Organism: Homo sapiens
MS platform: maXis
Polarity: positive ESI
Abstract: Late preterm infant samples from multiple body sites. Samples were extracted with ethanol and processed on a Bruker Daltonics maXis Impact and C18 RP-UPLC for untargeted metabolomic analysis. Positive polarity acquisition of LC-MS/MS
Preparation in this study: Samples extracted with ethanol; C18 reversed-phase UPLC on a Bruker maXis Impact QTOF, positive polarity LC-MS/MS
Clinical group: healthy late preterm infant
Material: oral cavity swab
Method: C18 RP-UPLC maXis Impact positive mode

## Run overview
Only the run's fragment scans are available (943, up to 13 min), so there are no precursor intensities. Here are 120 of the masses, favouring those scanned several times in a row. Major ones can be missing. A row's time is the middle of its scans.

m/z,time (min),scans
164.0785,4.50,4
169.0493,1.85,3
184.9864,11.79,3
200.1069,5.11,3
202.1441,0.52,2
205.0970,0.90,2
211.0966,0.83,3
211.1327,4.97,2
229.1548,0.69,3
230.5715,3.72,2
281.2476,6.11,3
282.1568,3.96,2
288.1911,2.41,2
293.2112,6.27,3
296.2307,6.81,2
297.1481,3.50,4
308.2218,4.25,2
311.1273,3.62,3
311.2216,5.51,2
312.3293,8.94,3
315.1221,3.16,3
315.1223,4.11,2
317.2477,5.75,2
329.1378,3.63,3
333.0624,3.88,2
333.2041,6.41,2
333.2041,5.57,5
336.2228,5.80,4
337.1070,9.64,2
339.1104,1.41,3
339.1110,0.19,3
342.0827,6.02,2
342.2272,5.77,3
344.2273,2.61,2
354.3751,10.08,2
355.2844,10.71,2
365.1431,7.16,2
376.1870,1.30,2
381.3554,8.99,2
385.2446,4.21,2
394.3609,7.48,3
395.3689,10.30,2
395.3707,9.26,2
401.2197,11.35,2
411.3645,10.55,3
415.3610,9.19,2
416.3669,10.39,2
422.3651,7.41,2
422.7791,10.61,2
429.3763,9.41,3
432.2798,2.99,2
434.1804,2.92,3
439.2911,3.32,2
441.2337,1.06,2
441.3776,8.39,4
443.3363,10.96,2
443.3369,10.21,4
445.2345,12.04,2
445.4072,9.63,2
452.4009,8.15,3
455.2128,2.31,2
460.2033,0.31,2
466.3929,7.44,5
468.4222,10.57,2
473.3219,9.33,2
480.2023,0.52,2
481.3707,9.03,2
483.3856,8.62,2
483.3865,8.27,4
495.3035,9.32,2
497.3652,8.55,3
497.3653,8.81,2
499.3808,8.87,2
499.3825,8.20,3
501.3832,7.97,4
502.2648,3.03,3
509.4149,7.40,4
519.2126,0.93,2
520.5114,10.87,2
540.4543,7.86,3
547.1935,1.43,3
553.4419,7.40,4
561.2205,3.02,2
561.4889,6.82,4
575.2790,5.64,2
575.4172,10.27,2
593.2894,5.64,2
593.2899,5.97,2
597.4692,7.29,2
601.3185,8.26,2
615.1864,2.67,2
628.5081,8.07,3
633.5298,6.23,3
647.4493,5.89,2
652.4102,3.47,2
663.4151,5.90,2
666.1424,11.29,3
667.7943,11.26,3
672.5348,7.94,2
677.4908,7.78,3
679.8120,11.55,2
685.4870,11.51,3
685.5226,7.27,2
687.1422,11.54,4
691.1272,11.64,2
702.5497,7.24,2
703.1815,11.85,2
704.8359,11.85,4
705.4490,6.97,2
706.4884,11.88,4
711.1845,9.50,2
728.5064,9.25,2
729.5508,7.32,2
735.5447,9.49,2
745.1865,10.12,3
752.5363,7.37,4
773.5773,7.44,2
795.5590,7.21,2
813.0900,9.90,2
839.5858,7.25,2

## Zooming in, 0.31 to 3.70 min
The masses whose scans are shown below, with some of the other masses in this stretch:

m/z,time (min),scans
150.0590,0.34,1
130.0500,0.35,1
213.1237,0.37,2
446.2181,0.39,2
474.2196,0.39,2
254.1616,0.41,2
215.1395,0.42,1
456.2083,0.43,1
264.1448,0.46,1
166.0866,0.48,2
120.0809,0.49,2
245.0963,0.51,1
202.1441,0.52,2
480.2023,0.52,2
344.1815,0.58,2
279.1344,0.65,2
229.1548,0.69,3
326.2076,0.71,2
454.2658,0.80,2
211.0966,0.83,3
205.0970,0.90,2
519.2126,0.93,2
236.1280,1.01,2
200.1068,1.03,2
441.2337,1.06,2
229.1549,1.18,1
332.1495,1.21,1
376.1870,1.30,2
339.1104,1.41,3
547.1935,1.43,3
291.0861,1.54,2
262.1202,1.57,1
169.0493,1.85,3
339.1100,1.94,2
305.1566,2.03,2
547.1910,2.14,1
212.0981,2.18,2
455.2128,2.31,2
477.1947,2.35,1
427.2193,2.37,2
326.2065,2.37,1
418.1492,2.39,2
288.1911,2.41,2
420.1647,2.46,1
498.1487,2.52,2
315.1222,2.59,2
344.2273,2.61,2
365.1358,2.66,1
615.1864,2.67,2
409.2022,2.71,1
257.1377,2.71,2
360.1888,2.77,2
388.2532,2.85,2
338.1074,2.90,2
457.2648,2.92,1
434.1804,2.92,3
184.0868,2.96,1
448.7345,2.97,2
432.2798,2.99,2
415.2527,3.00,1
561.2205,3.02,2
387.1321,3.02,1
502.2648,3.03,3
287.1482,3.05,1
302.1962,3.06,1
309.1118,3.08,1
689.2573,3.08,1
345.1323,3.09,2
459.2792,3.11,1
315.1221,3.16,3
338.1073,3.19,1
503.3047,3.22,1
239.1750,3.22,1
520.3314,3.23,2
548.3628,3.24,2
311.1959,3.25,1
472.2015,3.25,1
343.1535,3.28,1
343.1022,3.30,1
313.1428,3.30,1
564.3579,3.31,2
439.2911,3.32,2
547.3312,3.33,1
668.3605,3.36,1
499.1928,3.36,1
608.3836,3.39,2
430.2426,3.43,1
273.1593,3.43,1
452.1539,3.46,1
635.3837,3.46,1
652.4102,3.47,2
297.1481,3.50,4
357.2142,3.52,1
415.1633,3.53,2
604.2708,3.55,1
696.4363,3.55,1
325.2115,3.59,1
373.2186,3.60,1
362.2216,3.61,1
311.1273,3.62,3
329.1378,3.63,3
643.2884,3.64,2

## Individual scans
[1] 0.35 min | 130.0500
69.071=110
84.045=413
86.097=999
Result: Ion formula C5H8NO3+; adduct and structure open. Much of the strong signal is not assigned to this ion.

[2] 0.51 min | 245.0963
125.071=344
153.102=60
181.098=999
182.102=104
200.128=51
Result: Tentatively Cyclo(L-Pro-OMet), C[S+]([O-])CCC1NC(=O)C2CCCN2C1=O or a related isomer (C10H16N2O3S, [M+H]+).
Peak assignments: 125.071: C6H9N2O+; 153.102: C8H13N2O+ loss of C2H4O2S; 181.098: C9H13N2O2+ loss of CH4OS

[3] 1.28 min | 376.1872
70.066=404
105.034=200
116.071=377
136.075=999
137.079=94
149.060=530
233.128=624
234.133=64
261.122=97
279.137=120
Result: Tentatively Pro-Tyr-Pro, O=C(NC(Cc1ccc(O)cc1)C(=O)N1CCCC1C(=O)O)C1CCCN1 or a related isomer (C19H25N3O5, [M+H]+).
Peak assignments: 70.066: C4H8N+; 105.034: C7H5O+; 116.071: C5H10NO2+; 136.075: C8H10NO+; 149.060: C9H9O2+; 233.128: C13H17N2O2+; 261.122: C14H17N2O3+

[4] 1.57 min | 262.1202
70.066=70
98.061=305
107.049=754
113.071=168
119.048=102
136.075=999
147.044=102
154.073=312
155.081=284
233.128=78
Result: By mass alone: 70.066 C4H8N+. Ranked ion formulas (unconfirmed): C13H16N3O3+ 0.40. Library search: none.

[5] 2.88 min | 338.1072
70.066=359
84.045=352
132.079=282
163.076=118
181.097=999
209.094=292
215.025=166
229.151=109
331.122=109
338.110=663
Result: By mass alone: 84.045 C4H6NO+, 70.066 C4H8N+. No confident formula. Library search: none.

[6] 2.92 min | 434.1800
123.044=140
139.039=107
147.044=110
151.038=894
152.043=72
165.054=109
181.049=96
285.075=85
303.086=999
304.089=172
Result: Best ion formula, uncertain: C22H28NO8+.
Peak assignments: 123.044: C7H7O2+; 139.039: C7H7O3+; 147.044: C9H7O2+; 151.038: C8H7O3+; 165.054: C9H9O3+; 181.049: C9H9O4+; 285.075: C16H13O5+; 303.086: C16H15O6+

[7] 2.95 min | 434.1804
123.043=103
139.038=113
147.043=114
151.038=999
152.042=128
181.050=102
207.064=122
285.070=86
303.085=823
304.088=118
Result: Best ion formula, uncertain: C22H28NO8+.
Peak assignments: 123.043: C7H7O2+; 139.038: C7H7O3+; 147.043: C9H7O2+; 151.038: C8H7O3+; 181.050: C9H9O4+; 207.064: C11H11O4+; 303.085: C16H15O6+

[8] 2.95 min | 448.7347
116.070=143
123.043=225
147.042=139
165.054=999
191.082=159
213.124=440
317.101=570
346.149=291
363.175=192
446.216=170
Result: By mass alone: 116.070 C5H10NO2+. No confident formula. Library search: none.

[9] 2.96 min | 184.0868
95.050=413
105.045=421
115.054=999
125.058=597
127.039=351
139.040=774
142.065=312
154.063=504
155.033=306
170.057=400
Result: Likely formula C11H9N3 ([M+H]+, ion C11H10N3+).

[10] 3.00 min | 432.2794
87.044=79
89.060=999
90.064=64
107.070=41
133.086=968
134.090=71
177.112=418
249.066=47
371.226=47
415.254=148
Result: [M+NH4]+ of C18H38O10, probably Nonaethylene glycol, OCCOCCOCCOCCOCCOCCOCCOCCOCCO. Likely class: Organooxygen compounds.
Candidates for C18H38O10 [M+NH4]+, with the chance of each: 87% Nonaethylene glycol, OCCOCCOCCOCCOCCOCCOCCOCCOCCO; 13% not listed
Peak assignments: 87.044: C4H7O2+; 89.060: C4H9O2+; 107.070: C4H11O3+; 133.086: C6H13O3+; 177.112: C8H17O4+; 371.226: C16H35O9+ loss of C2H7NO; 415.254: C18H39O10+ loss of NH3

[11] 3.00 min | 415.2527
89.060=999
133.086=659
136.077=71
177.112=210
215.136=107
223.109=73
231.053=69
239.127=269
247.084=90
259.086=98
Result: Appears at about the same time as scan 10, and the two masses fit one molecule, C18H38O10, as [M+NH4]+ there and [M+H]+ here. [M+H]+ of C18H38O10, probably Nonaethylene glycol, OCCOCCOCCOCCOCCOCCOCCOCCOCCO. Likely class: Organooxygen compounds.
Candidates for C18H38O10 [M+H]+, with the chance of each: 79% Nonaethylene glycol, OCCOCCOCCOCCOCCOCCOCCOCCOCCO; 21% not listed
Peak assignments: 89.060: C4H9O2+; 133.086: C6H13O3+; 177.112: C8H17O4+

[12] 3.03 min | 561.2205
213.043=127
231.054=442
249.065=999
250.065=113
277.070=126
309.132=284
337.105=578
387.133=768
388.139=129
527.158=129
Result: Best ion formula, uncertain: C26H41O9S2+. Another ion of the same compound would help confirm this.
Peak assignments: 213.043: C6H13O6S+; 231.054: C6H15O7S+; 387.133: C18H27O5S2+

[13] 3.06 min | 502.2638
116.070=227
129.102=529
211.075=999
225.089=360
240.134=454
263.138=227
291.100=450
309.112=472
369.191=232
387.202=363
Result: Likely formula C25H35N5O6 ([M+H]+, ion C25H36N5O6+). A better scan would help confirm this.
Candidates for C25H35N5O6 [M+H]+, with the chance of each: 18% NCCCCC(NC(=O)C1CCC(=O)N1)C(=O)NC(Cc1ccccc1)C(=O)N1CCCC1C(=O)O (in silico); 82% not listed
Peak assignments: 116.070: C5H10NO2+; 129.102: C6H13N2O+; 211.075: C14H11O2+; 240.134: C11H18N3O3+; 291.100: C14H15N2O5+; 309.112: C19H17O4+; 369.191: C20H25N4O3+; 387.202: C20H27N4O4+

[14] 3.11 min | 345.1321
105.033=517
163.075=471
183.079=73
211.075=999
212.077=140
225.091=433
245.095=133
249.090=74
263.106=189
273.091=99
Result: Likely formula C19H20O6 ([M+H]+, ion C19H21O6+).
Candidates for C19H20O6 [M+H]+, with the chance of each: 12% Carpinontriol A, O=C1CC(O)C(O)Cc2ccc(O)c(c2)-c2cc(ccc2O)CC1O; 10% carpinontriol B, O=C1CCc2ccc(O)c(c2)-c2cc(ccc2O)CC(O)C(O)C1O; 3% O=C1CC(O)Cc2ccc(O)c(c2)-c2cc(ccc2O)CC(O)C1O; 75% not listed
Peak assignments: 105.033: C7H5O+; 163.075: C10H11O2+; 183.079: C13H11O+; 211.075: C14H11O2+; 225.091: C15H13O2+; 245.095: C18H13O+; 249.090: C17H13O2+; 263.106: C18H15O2+; 273.091: C19H13O2+

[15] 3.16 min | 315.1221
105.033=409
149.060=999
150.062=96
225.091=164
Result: [M+H]+ of C18H18O5; best candidate, uncertain: Diethylene glycol dibenzoate, O=C(OCCOCCOC(=O)c1ccccc1)c1ccccc1.
Candidates for C18H18O5 [M+H]+, with the chance of each: 55% Diethylene glycol dibenzoate, O=C(OCCOCCOC(=O)c1ccccc1)c1ccccc1; 45% not listed
Peak assignments: 105.033: C7H5O+; 149.060: C9H9O2+; 225.091: C15H13O2+ loss of C3H6O3

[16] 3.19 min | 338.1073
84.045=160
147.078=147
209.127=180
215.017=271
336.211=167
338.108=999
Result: Best ion formula, uncertain: C18H18NaO5+. The selected precursor is its M+1 isotope peak.

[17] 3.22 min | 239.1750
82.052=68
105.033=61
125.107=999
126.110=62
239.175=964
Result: Likely formula C13H22N2O2 ([M+H]+, ion C13H23N2O2+). Likely class: Carboxylic acids and derivatives.
Peak assignments: 105.033: C7H5O+; 125.107: C7H13N2+; 239.175: C13H23N2O2+ (precursor)

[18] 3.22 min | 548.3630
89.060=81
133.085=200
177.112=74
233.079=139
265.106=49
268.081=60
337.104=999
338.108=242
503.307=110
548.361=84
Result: Best ion formula, uncertain: C24H54NO12+. A better scan would help confirm this. Much of the strong signal is not assigned to this ion.

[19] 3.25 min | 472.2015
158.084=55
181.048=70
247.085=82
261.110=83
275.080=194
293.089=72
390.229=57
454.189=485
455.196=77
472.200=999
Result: Neutral losses: H2O to 454.189. No confident formula. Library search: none.

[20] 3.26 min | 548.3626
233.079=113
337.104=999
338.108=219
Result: Ion formula C24H54NO12+; adduct and structure open. A better scan would help confirm this. Much of the strong signal is not assigned to this ion.

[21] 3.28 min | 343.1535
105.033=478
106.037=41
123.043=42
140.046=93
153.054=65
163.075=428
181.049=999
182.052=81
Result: [M+H]+ of C20H22O5; probably Di(propylene glycol) dibenzoate, CC(COCC(C)OC(=O)c1ccccc1)OC(=O)c1ccccc1 or a near isomer. Likely class: Benzene and substituted derivatives. A better scan would help confirm this.
Candidates for C20H22O5 [M+H]+, with the chance of each: 33% Di(propylene glycol) dibenzoate, CC(COCC(C)OC(=O)c1ccccc1)OC(=O)c1ccccc1; 13% 3-(3-benzoyloxypropoxy)propyl benzoate, O=C(OCCCOCCCOC(=O)c1ccccc1)c1ccccc1; 13% 2-(2-benzoyloxypropoxy)propyl benzoate, CC(COC(=O)c1ccccc1)OCC(C)OC(=O)c1ccccc1; 3% 2-(1-benzoyloxypropan-2-yloxy)propyl benzoate, CC(COC(=O)c1ccccc1)OC(C)COC(=O)c1ccccc1; 38% not listed
Peak assignments: 105.033: C7H5O+; 123.043: C7H7O2+; 153.054: C8H9O3+; 163.075: C10H11O2+; 181.049: C9H9O4+

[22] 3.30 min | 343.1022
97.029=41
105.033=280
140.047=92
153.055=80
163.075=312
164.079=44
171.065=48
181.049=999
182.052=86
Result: Tentatively COc1cc(C(=O)OCC2OC(O)C(O)C(O)C2O)cc(OC)c1O or a related isomer (C15H20O10, [M+H-H2O]+).
Candidates for C15H20O10 [M+H-H2O]+, with the chance of each: 30% COc1cc(C(=O)OCC2OC(O)C(O)C(O)C2O)cc(OC)c1O; 8% Benzoic acid + 1O, 2MeO, O-Hex, COc1cc(C(=O)OC2OC(CO)C(O)C(O)C2O)cc(OC)c1O; 5% COc1cc(C(=O)OC2C(O)OC(CO)C(O)C2O)cc(OC)c1O; 4% COc1cc(C(=O)OC2C(O)C(O)OC(CO)C2O)cc(OC)c1O (in silico); 53% not listed
Peak assignments: 97.029: C5H5O2+; 105.033: C7H5O+; 153.055: C8H9O3+; 163.075: C10H11O2+; 171.065: C8H11O4+; 181.049: C9H9O4+

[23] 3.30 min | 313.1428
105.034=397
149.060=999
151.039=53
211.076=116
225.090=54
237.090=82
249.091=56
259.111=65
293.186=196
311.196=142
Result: Best ion formula, uncertain: C19H21O4+.
Peak assignments: 105.034: C7H5O+; 149.060: C9H9O2+; 151.039: C8H7O3+; 211.076: C14H11O2+; 225.090: C15H13O2+ loss of C4H8O2; 237.090: C16H13O2+ loss of C3H8O2; 249.091: C17H13O2+; 259.111: C19H15O+ loss of 3 H2O

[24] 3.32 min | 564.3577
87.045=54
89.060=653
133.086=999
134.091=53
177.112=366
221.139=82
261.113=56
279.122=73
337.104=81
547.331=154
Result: [M+NH4]+ of C24H50O13. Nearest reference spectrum dodecaethylene glycol, OCCOCCOCCOCCOCCOCCOCCOCCOCCOCCOCCOCCO; the fit is partial, so an isomer is as likely.
Peak assignments: 87.045: C4H7O2+; 89.060: C4H9O2+; 133.086: C6H13O3+; 177.112: C8H17O4+; 221.139: C10H21O5+; 547.331: C24H51O13+ loss of NH3

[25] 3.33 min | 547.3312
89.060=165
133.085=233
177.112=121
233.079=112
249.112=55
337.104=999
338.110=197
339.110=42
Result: Appears at about the same time as scan 24, and together they fit one molecule, C24H50O13, as [M+NH4]+ there and [M+H]+ here. So this ion is probably C24H51O13+.

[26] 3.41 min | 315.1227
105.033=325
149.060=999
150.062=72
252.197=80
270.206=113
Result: [M+H]+ of C18H18O5; best candidate, uncertain: Diethylene glycol dibenzoate, O=C(OCCOCCOC(=O)c1ccccc1)c1ccccc1.
Candidates for C18H18O5 [M+H]+, with the chance of each: 55% Diethylene glycol dibenzoate, O=C(OCCOCCOC(=O)c1ccccc1)c1ccccc1; 45% not listed
Peak assignments: 105.033: C7H5O+; 149.060: C9H9O2+

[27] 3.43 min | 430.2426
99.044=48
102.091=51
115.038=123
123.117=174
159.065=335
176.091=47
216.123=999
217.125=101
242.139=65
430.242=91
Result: [M+H]+ of C21H35NO8, probably COC(=O)CCC(=O)OCCN1C(C)(C)CC(OC(=O)CCC(=O)OC)CC1(C)C. Likely class: Carboxylic acids and derivatives.
Candidates for C21H35NO8 [M+H]+, with the chance of each: 78% COC(=O)CCC(=O)OCCN1C(C)(C)CC(OC(=O)CCC(=O)OC)CC1(C)C; 22% not listed
Peak assignments: 99.044: C5H7O2+; 102.091: C5H12NO+; 115.038: C5H7O3+; 123.117: C9H15+; 159.065: C7H11O4+; 176.091: C7H14NO4+; 216.123: C10H18NO4+; 242.139: C12H20NO4+; 430.242: C21H36NO8+ (precursor)

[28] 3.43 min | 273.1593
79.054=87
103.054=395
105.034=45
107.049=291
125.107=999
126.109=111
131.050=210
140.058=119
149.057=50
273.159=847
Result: Likely formula C16H20N2O2 ([M+H]+, ion C16H21N2O2+).
Peak assignments: 79.054: C6H7+; 103.054: C8H7+; 105.034: C7H5O+; 107.049: C7H7O+; 125.107: C7H13N2+; 131.050: C9H7O+; 273.159: C16H21N2O2+ (precursor)

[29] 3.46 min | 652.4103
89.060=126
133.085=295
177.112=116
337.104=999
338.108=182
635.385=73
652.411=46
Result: Best ion formula, uncertain: C28H62NO15+.

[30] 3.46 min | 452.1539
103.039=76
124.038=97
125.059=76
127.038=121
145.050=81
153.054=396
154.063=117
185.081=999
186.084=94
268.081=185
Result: Likely formula C21H25NO10 ([M+H]+, ion C21H26NO10+).
Candidates for C21H25NO10 [M+H]+, with the chance of each: 22% COc1cc(OC2OC(COC(=O)c3cccnc3)C(O)C(O)C2O)cc(OC)c1OC (in silico); 78% not listed
Peak assignments: 103.039: C4H7O3+; 124.038: C6H6NO2+; 125.059: C7H9O2+; 127.038: C6H7O3+; 145.050: C6H9O4+; 153.054: C8H9O3+; 185.081: C9H13O4+; 268.081: C12H14NO6+

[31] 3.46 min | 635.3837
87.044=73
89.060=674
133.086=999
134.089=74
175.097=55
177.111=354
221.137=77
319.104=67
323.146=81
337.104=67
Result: [M+H]+ of C28H58O15, probably HO-PEG14-OH, OCCOCCOCCOCCOCCOCCOCCOCCOCCOCCOCCOCCOCCOCCO.
Candidates for C28H58O15 [M+H]+, with the chance of each: 79% HO-PEG14-OH, OCCOCCOCCOCCOCCOCCOCCOCCOCCOCCOCCOCCOCCOCCO; 21% not listed
Peak assignments: 87.044: C4H7O2+; 89.060: C4H9O2+; 133.086: C6H13O3+; 175.097: C8H15O4+; 177.111: C8H17O4+; 221.137: C10H21O5+; 319.104: C13H19O9+

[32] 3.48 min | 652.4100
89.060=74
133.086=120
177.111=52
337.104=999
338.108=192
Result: Elutes with scan 31, and the two masses fit one molecule, C28H58O15, as [M+H]+ there and [M+NH4]+ here. That would make the ion C28H62NO15+.

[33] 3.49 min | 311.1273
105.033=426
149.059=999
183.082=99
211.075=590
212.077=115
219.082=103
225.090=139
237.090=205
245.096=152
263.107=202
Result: Likely calcium adduct ion: CaC13H23N2O4+.

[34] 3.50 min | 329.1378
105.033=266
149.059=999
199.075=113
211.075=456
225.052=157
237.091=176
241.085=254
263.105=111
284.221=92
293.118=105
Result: Ion formula C19H21O5+; adduct and structure open. A better scan would help confirm this.
Peak assignments: 105.033: C7H5O+; 149.059: C9H9O2+; 199.075: C13H11O2+; 211.075: C14H11O2+; 225.052: C14H9O3+; 237.091: C16H13O2+ loss of C3H8O3; 241.085: C15H13O3+ loss of C4H8O2; 263.105: C18H15O2+; 293.118: C19H17O3+ loss of 2 H2O

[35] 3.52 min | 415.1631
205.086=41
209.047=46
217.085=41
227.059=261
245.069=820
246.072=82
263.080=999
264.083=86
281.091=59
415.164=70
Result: Best ion formula, uncertain: C19H27O10+. Possibly formed in the source. Much of the strong signal is not assigned to this ion.

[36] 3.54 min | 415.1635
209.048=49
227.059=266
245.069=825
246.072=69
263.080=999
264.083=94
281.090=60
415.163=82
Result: Best ion formula, uncertain: C19H27O10+. Possibly formed in the source. Much of the strong signal is not assigned to this ion.

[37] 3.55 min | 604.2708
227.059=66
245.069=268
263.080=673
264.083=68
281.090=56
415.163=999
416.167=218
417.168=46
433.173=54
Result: Likely formula C30H39N5O7 ([M+Na]+, ion C30H39N5NaO7+). Another ion of the same compound would help confirm this.

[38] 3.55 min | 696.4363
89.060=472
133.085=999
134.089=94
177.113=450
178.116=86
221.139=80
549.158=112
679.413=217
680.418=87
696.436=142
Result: [M+NH4]+ of C30H62O16; probably HO-PEG15-OH, OCCOCCOCCOCCOCCOCCOCCOCCOCCOCCOCCOCCOCCOCCOCCO or a near isomer. Likely class: Organooxygen compounds.
Candidates for C30H62O16 [M+NH4]+, with the chance of each: 42% HO-PEG15-OH, OCCOCCOCCOCCOCCOCCOCCOCCOCCOCCOCCOCCOCCOCCOCCO; 58% not listed
Peak assignments: 89.060: C4H9O2+; 133.085: C6H13O3+; 177.113: C8H17O4+; 221.139: C10H21O5+; 679.413: C30H63O16+ loss of NH3; 696.436: C30H66NO16+ (precursor)

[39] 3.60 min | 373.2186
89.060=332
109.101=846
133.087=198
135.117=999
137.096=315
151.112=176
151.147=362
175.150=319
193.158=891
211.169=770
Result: Likely formula C19H32O7 ([M+H]+, ion C19H33O7+). Likely class: Fatty Acyls.
Candidates for C19H32O7 [M+H]+, with the chance of each: 12% CC1=CC(=O)CC(C)(C)C1CCC(C)OC1OC(CO)C(O)C(O)C1O; 88% not listed
Peak assignments: 89.060: C4H9O2+; 109.101: C8H13+; 133.087: C6H13O3+; 135.117: C10H15+; 137.096: C9H13O+; 151.112: C10H15O+; 151.147: C11H19+; 175.150: C13H19+; 193.158: C13H21O+; 211.169: C13H23O2+

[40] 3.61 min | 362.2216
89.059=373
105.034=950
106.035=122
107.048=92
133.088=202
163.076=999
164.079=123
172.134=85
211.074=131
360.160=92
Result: By mass alone: 89.059 C4H9O2+. No confident formula. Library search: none.

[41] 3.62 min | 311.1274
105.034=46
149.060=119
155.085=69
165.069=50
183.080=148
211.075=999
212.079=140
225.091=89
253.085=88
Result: Likely formula C19H18O4 ([M+H]+, ion C19H19O4+).
Candidates for C19H18O4 [M+H]+, with the chance of each: 7% O=C1CCc2ccc(O)c(c2)-c2cc(ccc2O)CCC(=O)C1 (in silico); 6% O=C1C=CC(O)Cc2ccc(O)c(c2)-c2cc(ccc2O)CC1; 87% not listed
Peak assignments: 105.034: C7H5O+; 149.060: C9H9O2+; 155.085: C12H11+; 165.069: C13H9+; 183.080: C13H11O+; 211.075: C14H11O2+; 225.091: C15H13O2+ loss of C4H6O2; 253.085: C16H13O3+ loss of C3H6O

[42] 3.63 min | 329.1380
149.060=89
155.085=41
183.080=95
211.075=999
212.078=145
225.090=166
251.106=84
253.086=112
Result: Tentatively O=C1CCc2ccc(O)c(c2)-c2cc(ccc2O)CC(O)C(O)C1 or a related isomer (C19H20O5, [M+H]+).
Candidates for C19H20O5 [M+H]+, with the chance of each: 34% O=C1CCc2ccc(O)c(c2)-c2cc(ccc2O)CC(O)C(O)C1; 5% Casuarinondiol, O=C1CCC(O)Cc2ccc(O)c(c2)-c2cc(ccc2O)CC1O; 61% not listed
Peak assignments: 149.060: C9H9O2+; 155.085: C12H11+; 183.080: C13H11O+; 211.075: C14H11O2+; 225.090: C15H13O2+; 251.106: C17H15O2+ loss of C2H6O3; 253.086: C16H13O3+ loss of C3H8O2

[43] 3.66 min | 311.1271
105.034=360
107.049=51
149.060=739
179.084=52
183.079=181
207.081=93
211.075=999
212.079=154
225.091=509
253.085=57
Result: Elutes with scan 42, and the two masses fit one molecule, C19H20O5, as [M+H]+ there and [M+H-H2O]+ here. The ion is then C19H19O4+.
Peak assignments: 105.034: C7H5O+; 107.049: C7H7O+; 149.060: C9H9O2+; 179.084: C14H11+; 183.079: C13H11O+; 207.081: C15H11O+; 211.075: C14H11O2+; 225.091: C15H13O2+ loss of C4H6O2; 253.085: C16H13O3+ loss of C3H6O

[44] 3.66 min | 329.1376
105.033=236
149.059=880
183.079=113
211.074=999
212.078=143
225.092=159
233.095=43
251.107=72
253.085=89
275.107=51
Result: Best ion formula, uncertain: C19H21O5+.
Peak assignments: 105.033: C7H5O+; 149.059: C9H9O2+; 183.079: C13H11O+; 211.074: C14H11O2+; 225.092: C15H13O2+; 233.095: C17H13O+; 251.107: C17H15O2+ loss of C2H6O3; 253.085: C16H13O3+ loss of C3H8O2; 275.107: C19H15O2+ loss of 3 H2O

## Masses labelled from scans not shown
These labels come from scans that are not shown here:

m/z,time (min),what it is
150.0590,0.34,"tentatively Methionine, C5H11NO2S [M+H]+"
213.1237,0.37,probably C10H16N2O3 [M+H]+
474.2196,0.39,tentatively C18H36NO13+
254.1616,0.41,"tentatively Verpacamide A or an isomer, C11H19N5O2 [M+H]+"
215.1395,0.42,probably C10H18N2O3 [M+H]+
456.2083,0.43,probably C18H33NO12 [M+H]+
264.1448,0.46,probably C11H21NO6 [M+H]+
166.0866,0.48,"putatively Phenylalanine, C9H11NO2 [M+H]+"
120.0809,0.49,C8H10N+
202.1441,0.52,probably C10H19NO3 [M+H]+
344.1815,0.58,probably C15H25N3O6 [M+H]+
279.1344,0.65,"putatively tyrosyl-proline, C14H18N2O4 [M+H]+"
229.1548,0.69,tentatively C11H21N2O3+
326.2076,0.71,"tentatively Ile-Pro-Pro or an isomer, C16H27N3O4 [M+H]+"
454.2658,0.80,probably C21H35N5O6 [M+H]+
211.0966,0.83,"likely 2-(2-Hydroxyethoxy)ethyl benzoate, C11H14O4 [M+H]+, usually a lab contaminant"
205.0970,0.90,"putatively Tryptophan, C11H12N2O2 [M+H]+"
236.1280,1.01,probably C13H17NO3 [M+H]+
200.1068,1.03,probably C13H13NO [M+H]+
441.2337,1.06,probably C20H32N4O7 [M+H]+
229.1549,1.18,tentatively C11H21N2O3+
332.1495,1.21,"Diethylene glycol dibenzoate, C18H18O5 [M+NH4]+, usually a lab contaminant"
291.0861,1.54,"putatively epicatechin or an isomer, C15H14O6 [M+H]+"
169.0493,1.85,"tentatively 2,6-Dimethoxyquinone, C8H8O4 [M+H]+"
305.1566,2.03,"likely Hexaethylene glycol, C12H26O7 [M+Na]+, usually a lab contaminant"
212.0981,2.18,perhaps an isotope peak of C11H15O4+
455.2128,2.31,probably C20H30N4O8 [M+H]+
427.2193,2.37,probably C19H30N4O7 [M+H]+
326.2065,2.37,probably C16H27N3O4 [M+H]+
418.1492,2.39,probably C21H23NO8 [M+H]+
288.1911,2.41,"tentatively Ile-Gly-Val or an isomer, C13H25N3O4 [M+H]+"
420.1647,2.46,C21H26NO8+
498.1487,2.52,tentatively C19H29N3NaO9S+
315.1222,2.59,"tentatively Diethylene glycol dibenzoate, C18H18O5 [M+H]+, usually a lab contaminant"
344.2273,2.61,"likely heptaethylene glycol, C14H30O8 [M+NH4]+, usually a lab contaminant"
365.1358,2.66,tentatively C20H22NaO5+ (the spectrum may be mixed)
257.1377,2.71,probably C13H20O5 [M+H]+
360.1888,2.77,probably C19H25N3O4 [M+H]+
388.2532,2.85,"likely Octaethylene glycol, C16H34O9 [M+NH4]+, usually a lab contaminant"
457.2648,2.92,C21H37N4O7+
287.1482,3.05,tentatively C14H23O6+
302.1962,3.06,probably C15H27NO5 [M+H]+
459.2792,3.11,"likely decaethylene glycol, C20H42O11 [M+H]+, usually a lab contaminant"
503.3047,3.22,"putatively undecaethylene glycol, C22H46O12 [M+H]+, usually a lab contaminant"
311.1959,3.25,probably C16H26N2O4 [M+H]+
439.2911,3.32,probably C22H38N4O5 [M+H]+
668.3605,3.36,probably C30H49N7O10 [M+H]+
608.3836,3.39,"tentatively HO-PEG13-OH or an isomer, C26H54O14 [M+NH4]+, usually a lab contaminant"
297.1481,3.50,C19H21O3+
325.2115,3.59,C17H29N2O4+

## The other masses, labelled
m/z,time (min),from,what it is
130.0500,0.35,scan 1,probably C5H8NO3+ (the spectrum may be mixed)
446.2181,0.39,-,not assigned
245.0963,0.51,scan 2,"tentatively Cyclo(L-Pro-OMet) or an isomer, C10H16N2O3S [M+H]+"
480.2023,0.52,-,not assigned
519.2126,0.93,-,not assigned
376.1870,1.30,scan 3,"tentatively Pro-Tyr-Pro or an isomer, C19H25N3O5 [M+H]+"
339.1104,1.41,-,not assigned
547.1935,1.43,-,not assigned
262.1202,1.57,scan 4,not assigned
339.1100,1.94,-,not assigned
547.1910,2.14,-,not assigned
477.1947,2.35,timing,probably [M+Na]+ of the molecule that gives 455.2128 (C20H30N4O8)
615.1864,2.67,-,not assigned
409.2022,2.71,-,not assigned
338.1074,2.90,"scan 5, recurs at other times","not assigned (perhaps background, or a peak's tail)"
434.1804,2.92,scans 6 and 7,tentatively C22H28NO8+
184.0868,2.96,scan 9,probably C11H9N3 [M+H]+
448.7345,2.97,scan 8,not assigned
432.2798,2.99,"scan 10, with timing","probably [M+NH4]+ of the molecule that gives 415.2527 (likely Nonaethylene glycol), usually a lab contaminant"
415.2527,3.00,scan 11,"likely Nonaethylene glycol, C18H38O10 [M+H]+, usually a lab contaminant"
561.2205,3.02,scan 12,tentatively C26H41O9S2+
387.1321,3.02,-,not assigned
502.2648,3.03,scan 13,probably C25H35N5O6 [M+H]+
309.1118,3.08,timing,probably [M+H-2H2O]+ of the molecule that gives 345.1323 (C19H20O6)
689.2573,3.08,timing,probably [2M+H]+ of the molecule that gives 345.1323 (C19H20O6)
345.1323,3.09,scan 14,probably C19H20O6 [M+H]+
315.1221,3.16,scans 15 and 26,"tentatively Diethylene glycol dibenzoate, C18H18O5 [M+H]+, usually a lab contaminant"
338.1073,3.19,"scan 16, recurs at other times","perhaps an isotope peak of C18H18NaO5+ (perhaps background, or a peak's tail)"
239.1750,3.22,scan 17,probably C13H22N2O2 [M+H]+
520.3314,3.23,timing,"probably [M+NH4]+ of the molecule that gives 503.3047 (putatively undecaethylene glycol), usually a lab contaminant"
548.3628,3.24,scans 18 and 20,tentatively C24H54NO12+ (the spectrum may be mixed)
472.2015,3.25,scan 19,not assigned
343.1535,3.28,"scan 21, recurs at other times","likely Di(propylene glycol) dibenzoate or an isomer, C20H22O5 [M+H]+, usually a lab contaminant (perhaps background, or a peak's tail)"
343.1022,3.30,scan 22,"tentatively COc1cc(C(=O)OCC2OC(O)C(O)C(O)C2O)cc(OC)c1O or an isomer, C15H20O10 [M+H-H2O]+"
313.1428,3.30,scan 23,tentatively C19H21O4+
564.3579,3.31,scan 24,"tentatively dodecaethylene glycol or an isomer, C24H50O13 [M+NH4]+, usually a lab contaminant"
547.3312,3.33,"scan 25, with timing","probably [M+H]+ of the molecule that gives 564.3579 (tentatively dodecaethylene glycol or an isomer), usually a lab contaminant"
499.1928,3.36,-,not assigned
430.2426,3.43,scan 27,"likely COC(=O)CCC(=O)OCCN1C(C)(C)CC(OC(=O)CCC(=O)OC)CC1(C)C, C21H35NO8 [M+H]+, usually a lab contaminant"
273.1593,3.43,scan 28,probably C16H20N2O2 [M+H]+
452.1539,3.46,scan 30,probably C21H25NO10 [M+H]+
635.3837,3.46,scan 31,"likely HO-PEG14-OH, C28H58O15 [M+H]+, usually a lab contaminant"
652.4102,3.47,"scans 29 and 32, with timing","probably [M+NH4]+ of the molecule that gives 635.3837 (likely HO-PEG14-OH), usually a lab contaminant"
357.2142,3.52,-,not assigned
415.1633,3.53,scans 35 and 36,tentatively C19H27O10+ (the spectrum may be mixed)
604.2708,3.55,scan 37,probably C30H39N5O7 [M+Na]+
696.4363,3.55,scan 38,"likely HO-PEG15-OH or an isomer, C30H62O16 [M+NH4]+, usually a lab contaminant"
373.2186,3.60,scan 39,probably C19H32O7 [M+H]+
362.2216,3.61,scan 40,not assigned
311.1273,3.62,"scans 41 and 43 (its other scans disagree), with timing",probably [M+H-H2O]+ of the molecule that gives 329.1378 (tentatively O=C1CCc2ccc(O)c(c2)-c2cc(ccc2O)CC(O)C(O)C1 or an isomer)
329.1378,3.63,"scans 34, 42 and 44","tentatively O=C1CCc2ccc(O)c(c2)-c2cc(ccc2O)CC(O)C(O)C1 or an isomer, C19H20O5 [M+H]+"
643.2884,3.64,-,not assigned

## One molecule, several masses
- At 2.31 min, 2 masses probably come from one molecule, C20H30N4O8: 455.2128 [M+H]+ and 477.1947 [M+Na]+.
- At 3.00 min, 2 masses probably come from one molecule, likely Nonaethylene glycol (C18H38O10), usually a lab contaminant: 415.2527 [M+H]+ and 432.2798 [M+NH4]+.
- At 3.09 min, 3 masses probably come from one molecule, C19H20O6: 345.1323 [M+H]+, 309.1118 [M+H-2H2O]+ and 689.2573 [2M+H]+.
- At 3.22 min, 2 masses probably come from one molecule, putatively undecaethylene glycol (C22H46O12), usually a lab contaminant: 503.3047 [M+H]+ and 520.3314 [M+NH4]+.
- At 3.31 min, 2 masses probably come from one molecule, tentatively dodecaethylene glycol or an isomer (C24H50O13), usually a lab contaminant: 564.3579 [M+NH4]+ and 547.3312 [M+H]+.
- At 3.46 min, 2 masses probably come from one molecule, likely HO-PEG14-OH (C28H58O15), usually a lab contaminant: 635.3837 [M+H]+ and 652.4102 [M+NH4]+.
- At 3.63 min, 2 masses probably come from one molecule, tentatively O=C1CCc2ccc(O)c(c2)-c2cc(ccc2O)CC(O)C(O)C1 or an isomer (C19H20O5): 329.1378 [M+H]+ and 311.1273 [M+H-H2O]+.